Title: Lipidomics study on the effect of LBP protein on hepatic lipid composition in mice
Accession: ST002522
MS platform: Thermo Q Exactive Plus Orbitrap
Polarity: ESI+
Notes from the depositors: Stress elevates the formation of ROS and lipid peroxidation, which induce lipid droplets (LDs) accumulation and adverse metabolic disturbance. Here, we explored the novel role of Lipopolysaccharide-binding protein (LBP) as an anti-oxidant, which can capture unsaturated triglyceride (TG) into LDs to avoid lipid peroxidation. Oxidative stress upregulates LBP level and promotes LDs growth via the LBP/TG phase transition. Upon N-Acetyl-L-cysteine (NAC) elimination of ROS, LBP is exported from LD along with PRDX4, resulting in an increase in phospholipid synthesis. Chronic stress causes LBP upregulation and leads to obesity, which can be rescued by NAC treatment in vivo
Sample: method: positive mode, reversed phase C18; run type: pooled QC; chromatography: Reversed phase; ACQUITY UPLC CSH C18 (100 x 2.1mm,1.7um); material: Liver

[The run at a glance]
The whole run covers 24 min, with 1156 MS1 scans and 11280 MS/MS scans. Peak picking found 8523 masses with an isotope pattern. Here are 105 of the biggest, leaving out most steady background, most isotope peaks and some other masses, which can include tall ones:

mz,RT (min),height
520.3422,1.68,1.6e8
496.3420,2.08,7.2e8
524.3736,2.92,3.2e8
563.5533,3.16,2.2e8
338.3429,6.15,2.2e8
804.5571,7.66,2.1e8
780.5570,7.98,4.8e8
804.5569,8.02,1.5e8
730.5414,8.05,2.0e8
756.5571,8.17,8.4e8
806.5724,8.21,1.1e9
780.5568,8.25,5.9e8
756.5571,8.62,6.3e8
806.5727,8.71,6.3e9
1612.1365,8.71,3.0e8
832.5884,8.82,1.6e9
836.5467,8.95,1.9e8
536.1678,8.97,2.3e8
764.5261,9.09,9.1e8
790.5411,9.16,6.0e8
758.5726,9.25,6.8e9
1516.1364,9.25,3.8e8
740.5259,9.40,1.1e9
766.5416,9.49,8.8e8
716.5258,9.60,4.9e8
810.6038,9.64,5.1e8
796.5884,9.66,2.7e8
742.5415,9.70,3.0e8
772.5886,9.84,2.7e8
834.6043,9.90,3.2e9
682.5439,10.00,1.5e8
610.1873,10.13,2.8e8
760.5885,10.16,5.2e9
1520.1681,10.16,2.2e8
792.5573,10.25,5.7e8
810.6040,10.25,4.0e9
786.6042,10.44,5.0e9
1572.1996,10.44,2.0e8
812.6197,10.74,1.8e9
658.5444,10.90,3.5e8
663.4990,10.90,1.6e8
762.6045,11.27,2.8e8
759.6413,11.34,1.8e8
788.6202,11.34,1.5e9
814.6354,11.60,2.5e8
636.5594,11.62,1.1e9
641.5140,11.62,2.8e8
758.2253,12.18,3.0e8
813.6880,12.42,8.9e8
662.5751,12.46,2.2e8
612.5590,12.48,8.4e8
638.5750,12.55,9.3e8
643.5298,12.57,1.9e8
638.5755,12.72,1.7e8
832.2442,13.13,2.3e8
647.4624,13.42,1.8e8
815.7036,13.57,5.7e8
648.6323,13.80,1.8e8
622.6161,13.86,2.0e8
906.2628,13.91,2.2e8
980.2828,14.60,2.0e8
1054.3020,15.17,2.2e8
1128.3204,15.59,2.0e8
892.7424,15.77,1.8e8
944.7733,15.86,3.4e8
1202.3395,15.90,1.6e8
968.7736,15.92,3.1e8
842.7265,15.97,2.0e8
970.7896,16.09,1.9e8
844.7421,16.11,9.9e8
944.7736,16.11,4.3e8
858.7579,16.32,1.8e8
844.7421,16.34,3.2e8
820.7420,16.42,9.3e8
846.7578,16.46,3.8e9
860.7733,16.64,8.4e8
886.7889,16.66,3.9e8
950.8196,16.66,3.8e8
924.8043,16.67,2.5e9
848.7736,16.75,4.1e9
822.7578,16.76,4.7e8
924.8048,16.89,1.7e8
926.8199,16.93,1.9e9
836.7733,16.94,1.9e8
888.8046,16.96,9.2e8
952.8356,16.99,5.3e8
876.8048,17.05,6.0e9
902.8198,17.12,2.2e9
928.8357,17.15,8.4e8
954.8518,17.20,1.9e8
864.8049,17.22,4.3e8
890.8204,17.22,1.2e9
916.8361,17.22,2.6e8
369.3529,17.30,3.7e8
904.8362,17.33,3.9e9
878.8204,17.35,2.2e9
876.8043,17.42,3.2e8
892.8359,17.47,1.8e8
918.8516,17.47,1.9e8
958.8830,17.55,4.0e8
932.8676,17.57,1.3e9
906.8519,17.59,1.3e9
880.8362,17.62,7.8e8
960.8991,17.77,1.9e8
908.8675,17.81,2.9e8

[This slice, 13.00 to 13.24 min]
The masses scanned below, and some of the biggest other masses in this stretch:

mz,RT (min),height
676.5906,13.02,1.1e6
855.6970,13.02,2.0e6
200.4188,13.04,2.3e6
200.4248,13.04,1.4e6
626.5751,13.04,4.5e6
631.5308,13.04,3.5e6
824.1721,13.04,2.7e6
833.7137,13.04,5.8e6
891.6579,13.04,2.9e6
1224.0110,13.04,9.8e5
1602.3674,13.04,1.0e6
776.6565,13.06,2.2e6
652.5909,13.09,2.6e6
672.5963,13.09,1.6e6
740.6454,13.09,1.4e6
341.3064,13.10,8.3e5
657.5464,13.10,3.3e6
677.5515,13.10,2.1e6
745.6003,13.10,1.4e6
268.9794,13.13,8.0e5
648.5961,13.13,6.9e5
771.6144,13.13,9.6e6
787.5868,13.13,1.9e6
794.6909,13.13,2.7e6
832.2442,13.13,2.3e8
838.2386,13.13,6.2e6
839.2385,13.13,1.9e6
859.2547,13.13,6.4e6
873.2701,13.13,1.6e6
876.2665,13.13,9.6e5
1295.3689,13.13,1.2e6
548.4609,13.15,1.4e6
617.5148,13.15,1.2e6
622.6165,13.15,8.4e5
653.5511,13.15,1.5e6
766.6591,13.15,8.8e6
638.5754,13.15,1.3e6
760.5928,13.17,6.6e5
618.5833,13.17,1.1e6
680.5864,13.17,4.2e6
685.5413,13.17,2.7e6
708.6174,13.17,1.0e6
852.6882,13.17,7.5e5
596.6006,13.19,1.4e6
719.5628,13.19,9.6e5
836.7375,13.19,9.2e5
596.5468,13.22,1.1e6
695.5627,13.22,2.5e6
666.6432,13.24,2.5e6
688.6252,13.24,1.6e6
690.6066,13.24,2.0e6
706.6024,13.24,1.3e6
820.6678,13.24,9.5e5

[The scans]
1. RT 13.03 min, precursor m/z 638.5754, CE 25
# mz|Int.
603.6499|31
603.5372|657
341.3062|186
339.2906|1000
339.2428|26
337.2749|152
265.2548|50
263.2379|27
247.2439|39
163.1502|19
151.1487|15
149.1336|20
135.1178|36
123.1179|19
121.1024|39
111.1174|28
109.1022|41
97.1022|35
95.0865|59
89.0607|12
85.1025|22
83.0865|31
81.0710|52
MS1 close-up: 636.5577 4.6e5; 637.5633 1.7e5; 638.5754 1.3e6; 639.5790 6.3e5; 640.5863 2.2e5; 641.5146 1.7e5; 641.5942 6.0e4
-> DG 18:1_18:1, C39H72O5, [M+NH4]+; diacylglycerol by its class-specific fragments.
Annotated peaks:
  m/z 603.5372 C39H71O4+ (loss of H2O + NH3)
  m/z 265.2548 C18H33O+
  m/z 109.1022 C8H13+
  m/z 95.0865 C7H11+
  m/z 81.0710 C6H9+

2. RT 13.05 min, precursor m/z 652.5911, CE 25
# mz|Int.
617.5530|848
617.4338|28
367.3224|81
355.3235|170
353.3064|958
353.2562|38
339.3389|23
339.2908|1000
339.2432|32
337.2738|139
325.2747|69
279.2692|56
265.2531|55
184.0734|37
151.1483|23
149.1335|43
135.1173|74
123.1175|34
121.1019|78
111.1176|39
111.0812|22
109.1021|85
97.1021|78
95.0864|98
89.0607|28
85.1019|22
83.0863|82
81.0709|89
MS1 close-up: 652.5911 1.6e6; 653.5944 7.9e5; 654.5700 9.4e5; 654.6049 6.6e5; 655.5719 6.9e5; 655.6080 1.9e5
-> Level 3: DG 18:1_19:1 | C40H74O5 | [M+NH4]+. Double-bond positions are not determined.
Annotated peaks:
  m/z 617.5530 C40H73O4+ (loss of H2O + NH3)
  m/z 367.3224 C23H43O3+
  m/z 355.3235 C22H43O3+
  m/z 339.2908 C21H39O3+
  m/z 149.1335 C11H17+
  m/z 135.1173 C10H15+
  m/z 109.1021 C8H13+
  m/z 97.1021 C7H13+
  m/z 95.0864 C7H11+
  m/z 83.0863 C6H11+
  m/z 81.0709 C6H9+

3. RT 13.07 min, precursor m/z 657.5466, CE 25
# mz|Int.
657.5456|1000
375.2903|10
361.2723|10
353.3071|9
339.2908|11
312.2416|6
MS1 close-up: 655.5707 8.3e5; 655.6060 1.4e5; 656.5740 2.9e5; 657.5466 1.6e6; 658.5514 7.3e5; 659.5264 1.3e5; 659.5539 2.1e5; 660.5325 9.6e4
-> Appears at about the same time as scan 2, and the two masses fit one molecule, C40H74O5, as [M+NH4]+ there and [M+Na]+ here. So this ion is probably C40H74NaO5+.
Annotated peaks:
  m/z 657.5456 precursor
  m/z 375.2903 C22H40NaO3+
  m/z 353.3071 C22H41O3+

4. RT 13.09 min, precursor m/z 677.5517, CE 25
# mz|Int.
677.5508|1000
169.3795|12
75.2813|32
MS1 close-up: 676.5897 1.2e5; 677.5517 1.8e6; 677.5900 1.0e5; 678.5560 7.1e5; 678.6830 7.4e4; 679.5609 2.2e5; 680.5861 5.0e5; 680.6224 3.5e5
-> Ion formula C43H74NaO4+; adduct and structure open. This ion alone may not settle the call.

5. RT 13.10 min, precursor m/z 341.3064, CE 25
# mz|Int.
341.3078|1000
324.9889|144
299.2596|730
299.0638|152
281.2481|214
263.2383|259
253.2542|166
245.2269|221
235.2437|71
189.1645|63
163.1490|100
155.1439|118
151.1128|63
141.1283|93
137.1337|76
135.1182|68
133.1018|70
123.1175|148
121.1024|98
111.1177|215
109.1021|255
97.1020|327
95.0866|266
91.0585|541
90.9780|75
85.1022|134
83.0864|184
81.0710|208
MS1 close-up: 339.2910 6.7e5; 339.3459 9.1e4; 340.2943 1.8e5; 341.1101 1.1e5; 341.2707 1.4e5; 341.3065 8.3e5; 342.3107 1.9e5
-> Ion formula C21H41O3+; adduct and structure open. Possibly formed in the source. (p = 0.95).
Annotated peaks:
  m/z 341.3078 precursor
  m/z 299.2596 C18H35O3+ (loss of C3H6)
  m/z 263.2383 C18H31O+
  m/z 253.2542 C17H33O+ (loss of C4H8O2)
  m/z 235.2437 C17H31+
  m/z 163.1490 C12H19+
  m/z 155.1439 C10H19O+
  m/z 151.1128 C10H15O+
  m/z 141.1283 C9H17O+
  m/z 137.1337 C10H17+
  m/z 135.1182 C10H15+
  m/z 133.1018 C10H13+
  m/z 123.1175 C9H15+
  m/z 111.1177 C8H15+
  m/z 109.1021 C8H13+
  m/z 97.1020 C7H13+
  m/z 95.0866 C7H11+
  m/z 85.1022 C6H13+
  m/z 83.0864 C6H11+
  m/z 81.0710 C6H9+

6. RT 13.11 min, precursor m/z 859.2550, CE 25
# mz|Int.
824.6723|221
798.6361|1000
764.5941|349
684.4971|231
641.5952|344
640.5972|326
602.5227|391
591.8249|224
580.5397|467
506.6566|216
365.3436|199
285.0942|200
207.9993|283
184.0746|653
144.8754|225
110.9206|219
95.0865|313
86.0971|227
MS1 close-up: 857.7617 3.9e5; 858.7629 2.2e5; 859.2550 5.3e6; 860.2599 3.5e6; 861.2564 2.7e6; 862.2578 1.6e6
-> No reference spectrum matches. No confident formula. By mass alone: 95.0865 C7H11+, 86.0971 C5H12N+.

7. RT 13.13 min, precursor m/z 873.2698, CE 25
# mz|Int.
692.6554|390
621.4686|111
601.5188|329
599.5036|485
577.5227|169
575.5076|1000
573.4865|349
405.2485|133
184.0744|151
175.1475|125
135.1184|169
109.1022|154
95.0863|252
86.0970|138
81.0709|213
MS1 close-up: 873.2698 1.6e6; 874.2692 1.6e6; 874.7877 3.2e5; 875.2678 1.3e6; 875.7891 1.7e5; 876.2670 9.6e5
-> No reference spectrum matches. No confident formula. By mass alone: 135.1184 C10H15+, 109.1022 C8H13+, 95.0863 C7H11+, 86.0970 C5H12N+, 81.0709 C6H9+.

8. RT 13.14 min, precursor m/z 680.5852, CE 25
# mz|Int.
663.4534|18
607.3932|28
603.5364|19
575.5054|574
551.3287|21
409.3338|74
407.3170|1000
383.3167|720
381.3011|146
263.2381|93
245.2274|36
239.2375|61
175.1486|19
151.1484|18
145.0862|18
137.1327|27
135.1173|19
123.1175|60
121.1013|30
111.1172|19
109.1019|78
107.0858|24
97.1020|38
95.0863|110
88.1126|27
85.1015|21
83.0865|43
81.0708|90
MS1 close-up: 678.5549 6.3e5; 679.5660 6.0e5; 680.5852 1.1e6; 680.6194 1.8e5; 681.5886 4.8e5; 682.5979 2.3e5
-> Ion formula C41H78NO6+; adduct and structure open.

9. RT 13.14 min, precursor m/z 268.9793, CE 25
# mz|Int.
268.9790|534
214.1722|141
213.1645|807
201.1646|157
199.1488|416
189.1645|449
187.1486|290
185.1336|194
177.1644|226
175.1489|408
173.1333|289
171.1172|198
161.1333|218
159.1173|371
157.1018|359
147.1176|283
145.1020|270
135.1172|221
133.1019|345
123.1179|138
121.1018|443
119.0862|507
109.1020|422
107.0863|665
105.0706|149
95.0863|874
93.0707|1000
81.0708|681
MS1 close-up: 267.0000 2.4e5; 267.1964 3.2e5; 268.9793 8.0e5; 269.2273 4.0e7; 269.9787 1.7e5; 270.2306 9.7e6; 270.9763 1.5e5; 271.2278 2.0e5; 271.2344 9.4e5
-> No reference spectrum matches. No confident formula. The spectrum may be mixed.

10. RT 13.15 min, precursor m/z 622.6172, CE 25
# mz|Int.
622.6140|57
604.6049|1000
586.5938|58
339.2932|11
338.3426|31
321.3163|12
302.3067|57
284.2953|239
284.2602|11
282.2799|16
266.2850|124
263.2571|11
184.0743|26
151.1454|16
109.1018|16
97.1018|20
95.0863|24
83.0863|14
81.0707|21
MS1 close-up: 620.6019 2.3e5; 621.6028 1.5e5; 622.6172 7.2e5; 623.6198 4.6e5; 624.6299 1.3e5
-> Ion formula C40H80NO3+; adduct and structure open.

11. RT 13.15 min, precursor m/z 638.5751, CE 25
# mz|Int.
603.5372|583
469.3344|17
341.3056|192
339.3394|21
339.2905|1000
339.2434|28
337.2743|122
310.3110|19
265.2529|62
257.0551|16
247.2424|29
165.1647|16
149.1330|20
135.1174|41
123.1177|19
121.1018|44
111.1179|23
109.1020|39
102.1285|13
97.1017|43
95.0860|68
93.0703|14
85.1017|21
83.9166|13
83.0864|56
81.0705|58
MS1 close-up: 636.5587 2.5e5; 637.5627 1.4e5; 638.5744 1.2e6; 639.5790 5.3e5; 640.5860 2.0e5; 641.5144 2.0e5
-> [M+NH4]+ of DG 18:1_18:1, C39H72O5 (rule-based lipid annotation).
Annotated peaks:
  m/z 603.5372 C39H71O4+ (loss of H2O + NH3)
  m/z 135.1174 C10H15+
  m/z 97.1017 C7H13+
  m/z 95.0860 C7H11+
  m/z 83.0864 C6H11+
  m/z 81.0705 C6H9+

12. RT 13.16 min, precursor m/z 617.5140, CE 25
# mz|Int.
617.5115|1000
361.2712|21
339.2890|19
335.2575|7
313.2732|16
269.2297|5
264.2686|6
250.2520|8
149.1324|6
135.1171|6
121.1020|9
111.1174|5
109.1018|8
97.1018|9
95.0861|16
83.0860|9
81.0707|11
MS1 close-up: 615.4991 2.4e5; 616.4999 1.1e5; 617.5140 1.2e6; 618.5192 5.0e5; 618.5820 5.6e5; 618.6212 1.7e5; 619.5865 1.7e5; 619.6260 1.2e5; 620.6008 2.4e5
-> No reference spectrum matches. No confident formula. By mass alone: 111.1174 C8H15+, 109.1018 C8H13+, 97.1018 C7H13+, 95.0861 C7H11+, 83.0860 C6H11+, 81.0707 C6H9+.

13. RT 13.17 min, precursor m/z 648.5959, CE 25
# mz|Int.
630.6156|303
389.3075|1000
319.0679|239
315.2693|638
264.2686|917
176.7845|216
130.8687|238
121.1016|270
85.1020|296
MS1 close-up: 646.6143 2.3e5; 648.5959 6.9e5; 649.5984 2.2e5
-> Best ion formula, uncertain: C41H78NO4+. This ion alone may not settle the call.

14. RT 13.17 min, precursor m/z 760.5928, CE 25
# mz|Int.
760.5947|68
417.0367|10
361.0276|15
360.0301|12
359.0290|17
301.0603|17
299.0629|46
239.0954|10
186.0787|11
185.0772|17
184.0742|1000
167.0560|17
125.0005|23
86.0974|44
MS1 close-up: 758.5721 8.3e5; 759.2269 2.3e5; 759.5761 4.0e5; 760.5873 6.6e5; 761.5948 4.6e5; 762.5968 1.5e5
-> Likely formula C42H82NO8P ([M+H]+, ion C42H83NO8P+). (p = 0.93). Likely class: Glycerophospholipids.
Annotated peaks:
  m/z 760.5947 precursor
  m/z 184.0742 C5H15NO4P+
  m/z 86.0974 C5H12N+

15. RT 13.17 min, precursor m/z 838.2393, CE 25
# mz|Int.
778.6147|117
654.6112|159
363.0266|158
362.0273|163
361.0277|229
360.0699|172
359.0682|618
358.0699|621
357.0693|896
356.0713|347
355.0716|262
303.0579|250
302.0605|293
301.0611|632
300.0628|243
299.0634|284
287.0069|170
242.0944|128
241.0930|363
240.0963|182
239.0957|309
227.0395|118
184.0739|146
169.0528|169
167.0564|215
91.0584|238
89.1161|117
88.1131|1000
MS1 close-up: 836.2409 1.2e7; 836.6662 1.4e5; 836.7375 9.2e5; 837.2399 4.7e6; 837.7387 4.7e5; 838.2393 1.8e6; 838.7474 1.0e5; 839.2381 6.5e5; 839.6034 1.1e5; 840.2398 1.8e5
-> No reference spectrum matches. No confident formula. By mass alone: 88.1131 C5H14N+.

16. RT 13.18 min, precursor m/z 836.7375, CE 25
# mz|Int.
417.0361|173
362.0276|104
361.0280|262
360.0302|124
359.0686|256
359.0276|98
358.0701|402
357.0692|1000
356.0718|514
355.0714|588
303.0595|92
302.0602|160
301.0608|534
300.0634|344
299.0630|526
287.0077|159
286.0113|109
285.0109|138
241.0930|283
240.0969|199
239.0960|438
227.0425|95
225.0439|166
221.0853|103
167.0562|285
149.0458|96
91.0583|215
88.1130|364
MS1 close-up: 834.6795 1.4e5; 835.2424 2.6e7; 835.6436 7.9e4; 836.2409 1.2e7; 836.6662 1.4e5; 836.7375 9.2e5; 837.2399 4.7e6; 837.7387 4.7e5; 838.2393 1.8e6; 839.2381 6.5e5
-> Best ion formula, uncertain: C51H98NO7+. The call may need more than this one scan. The spectrum may be mixed.

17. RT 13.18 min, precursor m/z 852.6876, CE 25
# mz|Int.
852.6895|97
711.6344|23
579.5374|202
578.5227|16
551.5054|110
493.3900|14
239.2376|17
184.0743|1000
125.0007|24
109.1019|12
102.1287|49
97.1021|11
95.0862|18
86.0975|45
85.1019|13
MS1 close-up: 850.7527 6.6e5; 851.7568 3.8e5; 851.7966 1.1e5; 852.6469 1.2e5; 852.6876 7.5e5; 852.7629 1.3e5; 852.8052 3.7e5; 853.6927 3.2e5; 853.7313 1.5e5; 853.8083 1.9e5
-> Level 3: PC O-42:4 | C50H94NO7P | [M+H]+.
Annotated peaks:
  m/z 852.6895 precursor
  m/z 579.5374 C37H71O4+
  m/z 184.0743 C5H15NO4P+
  m/z 102.1287 C6H16N+
  m/z 86.0975 C5H12N+

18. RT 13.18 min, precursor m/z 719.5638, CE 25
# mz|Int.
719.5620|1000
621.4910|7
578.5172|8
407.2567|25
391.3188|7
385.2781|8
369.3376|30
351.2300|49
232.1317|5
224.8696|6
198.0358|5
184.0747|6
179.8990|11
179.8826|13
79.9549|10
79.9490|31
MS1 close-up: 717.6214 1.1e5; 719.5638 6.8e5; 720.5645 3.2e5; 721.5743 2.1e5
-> Best ion formula, uncertain: C45H76NaO5+. This ion alone may not settle the call.

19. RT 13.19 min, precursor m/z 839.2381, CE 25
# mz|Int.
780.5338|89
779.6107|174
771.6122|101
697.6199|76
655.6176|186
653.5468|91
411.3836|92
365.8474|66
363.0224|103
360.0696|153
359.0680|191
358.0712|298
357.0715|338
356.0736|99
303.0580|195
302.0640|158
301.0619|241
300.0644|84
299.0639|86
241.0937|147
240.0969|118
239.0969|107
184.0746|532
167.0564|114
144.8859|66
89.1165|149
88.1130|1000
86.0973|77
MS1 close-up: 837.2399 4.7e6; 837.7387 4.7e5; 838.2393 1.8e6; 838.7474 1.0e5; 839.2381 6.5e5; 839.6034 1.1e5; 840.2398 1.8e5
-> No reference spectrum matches. No confident formula. By mass alone: 88.1130 C5H14N+, 86.0973 C5H12N+.

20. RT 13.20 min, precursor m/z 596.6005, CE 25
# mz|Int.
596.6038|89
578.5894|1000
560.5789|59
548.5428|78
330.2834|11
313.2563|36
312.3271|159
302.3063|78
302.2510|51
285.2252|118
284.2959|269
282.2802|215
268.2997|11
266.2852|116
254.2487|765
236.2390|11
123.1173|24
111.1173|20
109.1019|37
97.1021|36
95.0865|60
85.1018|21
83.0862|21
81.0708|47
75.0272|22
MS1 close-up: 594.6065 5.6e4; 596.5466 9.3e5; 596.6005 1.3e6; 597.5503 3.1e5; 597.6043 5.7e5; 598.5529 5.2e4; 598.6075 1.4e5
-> Probably Cer 38:0;O2, C38H77NO3, as [M+H]+.

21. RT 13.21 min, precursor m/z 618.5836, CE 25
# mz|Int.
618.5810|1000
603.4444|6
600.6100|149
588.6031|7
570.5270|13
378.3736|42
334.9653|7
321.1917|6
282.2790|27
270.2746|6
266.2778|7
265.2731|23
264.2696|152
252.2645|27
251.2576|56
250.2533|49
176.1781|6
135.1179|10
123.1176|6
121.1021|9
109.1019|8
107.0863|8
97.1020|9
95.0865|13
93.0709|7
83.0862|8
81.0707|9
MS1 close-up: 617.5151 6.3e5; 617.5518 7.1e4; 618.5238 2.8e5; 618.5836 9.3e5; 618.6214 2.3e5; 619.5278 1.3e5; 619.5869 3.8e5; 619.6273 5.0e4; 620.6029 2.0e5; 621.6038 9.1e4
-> Comes out with scan 20, and together they fit one molecule, C38H77NO3, as [M+H]+ there and [M+Na]+ here. So this ion is probably C38H77NNaO3+.

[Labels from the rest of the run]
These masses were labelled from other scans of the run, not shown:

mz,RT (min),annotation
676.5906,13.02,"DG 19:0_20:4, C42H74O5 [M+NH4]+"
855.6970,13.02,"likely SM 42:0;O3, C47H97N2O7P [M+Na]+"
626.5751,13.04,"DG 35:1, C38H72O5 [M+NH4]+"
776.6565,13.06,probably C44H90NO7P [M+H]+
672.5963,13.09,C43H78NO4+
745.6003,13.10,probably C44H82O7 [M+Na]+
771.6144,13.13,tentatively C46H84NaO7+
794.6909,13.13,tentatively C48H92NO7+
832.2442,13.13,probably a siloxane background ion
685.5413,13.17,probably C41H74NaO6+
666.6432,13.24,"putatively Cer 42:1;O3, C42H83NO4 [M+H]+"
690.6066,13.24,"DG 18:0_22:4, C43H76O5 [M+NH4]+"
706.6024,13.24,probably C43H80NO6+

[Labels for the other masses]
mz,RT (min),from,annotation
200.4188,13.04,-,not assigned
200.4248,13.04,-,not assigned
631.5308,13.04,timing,probably [M+Na]+ of the molecule that gives 626.5751 (DG 35:1)
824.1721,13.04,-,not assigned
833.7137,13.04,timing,probably [M+H]+ of the molecule that gives 855.6970 (likely SM 42:0;O3)
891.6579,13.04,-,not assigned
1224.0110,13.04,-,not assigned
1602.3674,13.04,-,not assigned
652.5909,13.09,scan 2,"DG 18:1_19:1, C40H74O5 [M+NH4]+"
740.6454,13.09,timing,probably [M+NH4]+ of the molecule that gives 745.6003 (C44H82O7)
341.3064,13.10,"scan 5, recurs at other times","C21H41O3+ (perhaps background, or a peak's tail)"
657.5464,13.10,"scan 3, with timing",probably [M+Na]+ of the molecule that gives 652.5909 (DG 18:1_19:1)
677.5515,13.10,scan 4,probably C43H74NaO4+
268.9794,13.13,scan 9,not assigned
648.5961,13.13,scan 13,tentatively C41H78NO4+
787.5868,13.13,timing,probably [M+K]+ of the molecule that gives 771.6144 (tentatively C46H84O7)
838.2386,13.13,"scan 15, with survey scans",probably an isotope peak of 836.2407
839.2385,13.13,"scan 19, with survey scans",probably an isotope peak of 836.2407
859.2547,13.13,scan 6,not assigned
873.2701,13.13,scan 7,not assigned
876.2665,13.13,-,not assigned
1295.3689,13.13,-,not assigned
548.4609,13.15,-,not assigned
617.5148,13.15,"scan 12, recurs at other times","not assigned (perhaps background, or a peak's tail)"
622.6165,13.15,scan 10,probably C40H80NO3+
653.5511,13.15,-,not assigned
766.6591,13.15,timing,probably [M+NH4]+ of the molecule that gives 771.6144 (tentatively C46H84O7)
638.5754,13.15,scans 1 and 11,"DG 18:1_18:1, C39H72O5 [M+NH4]+"
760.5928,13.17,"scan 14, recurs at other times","probably C42H82NO8P [M+H]+ (perhaps background, or a peak's tail)"
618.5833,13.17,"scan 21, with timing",probably [M+Na]+ of the molecule that gives 596.6006 (likely Cer 38:0;O2)
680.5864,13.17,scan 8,probably C41H78NO6+
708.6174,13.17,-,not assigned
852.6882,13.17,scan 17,"PC O-42:4, C50H94NO7P [M+H]+"
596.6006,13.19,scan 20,"likely Cer 38:0;O2, C38H77NO3 [M+H]+"
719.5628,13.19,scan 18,tentatively C45H76NaO5+
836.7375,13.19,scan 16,tentatively C51H98NO7+ (the spectrum may be mixed)
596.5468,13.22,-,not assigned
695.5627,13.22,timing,probably [M+Na]+ of the molecule that gives 690.6066 (DG 18:0_22:4)
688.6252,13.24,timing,probably [M+Na]+ of the molecule that gives 666.6432 (putatively Cer 42:1;O3)
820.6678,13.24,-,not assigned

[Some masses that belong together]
- At 13.02 min, 2 masses probably come from one molecule, likely SM 42:0;O3 (C47H97N2O7P): 855.6970 [M+Na]+ and 833.7137 [M+H]+.
- At 13.04 min, 2 masses probably come from one molecule, DG 35:1 (C38H72O5): 626.5751 [M+NH4]+ and 631.5308 [M+Na]+.
- At 13.09 min, 2 masses probably come from one molecule, DG 18:1_19:1 (C40H74O5): 652.5909 [M+NH4]+ and 657.5464 [M+Na]+.
- At 13.10 min, 2 masses probably come from one molecule, C44H82O7: 745.6003 [M+Na]+ and 740.6454 [M+NH4]+.
- At 13.13 min, 3 masses probably come from one molecule, C46H84O7: 771.6144 [M+Na]+, 766.6591 [M+NH4]+ and 787.5868 [M+K]+.
- At 13.19 min, 2 masses probably come from one molecule, likely Cer 38:0;O2 (C38H77NO3): 596.6006 [M+H]+ and 618.5833 [M+Na]+.
- At 13.24 min, 2 masses probably come from one molecule, putatively Cer 42:1;O3 (C42H83NO4): 666.6432 [M+H]+ and 688.6252 [M+Na]+.
- At 13.24 min, 2 masses probably come from one molecule, DG 18:0_22:4 (C43H76O5): 690.6066 [M+NH4]+ and 695.5627 [M+Na]+.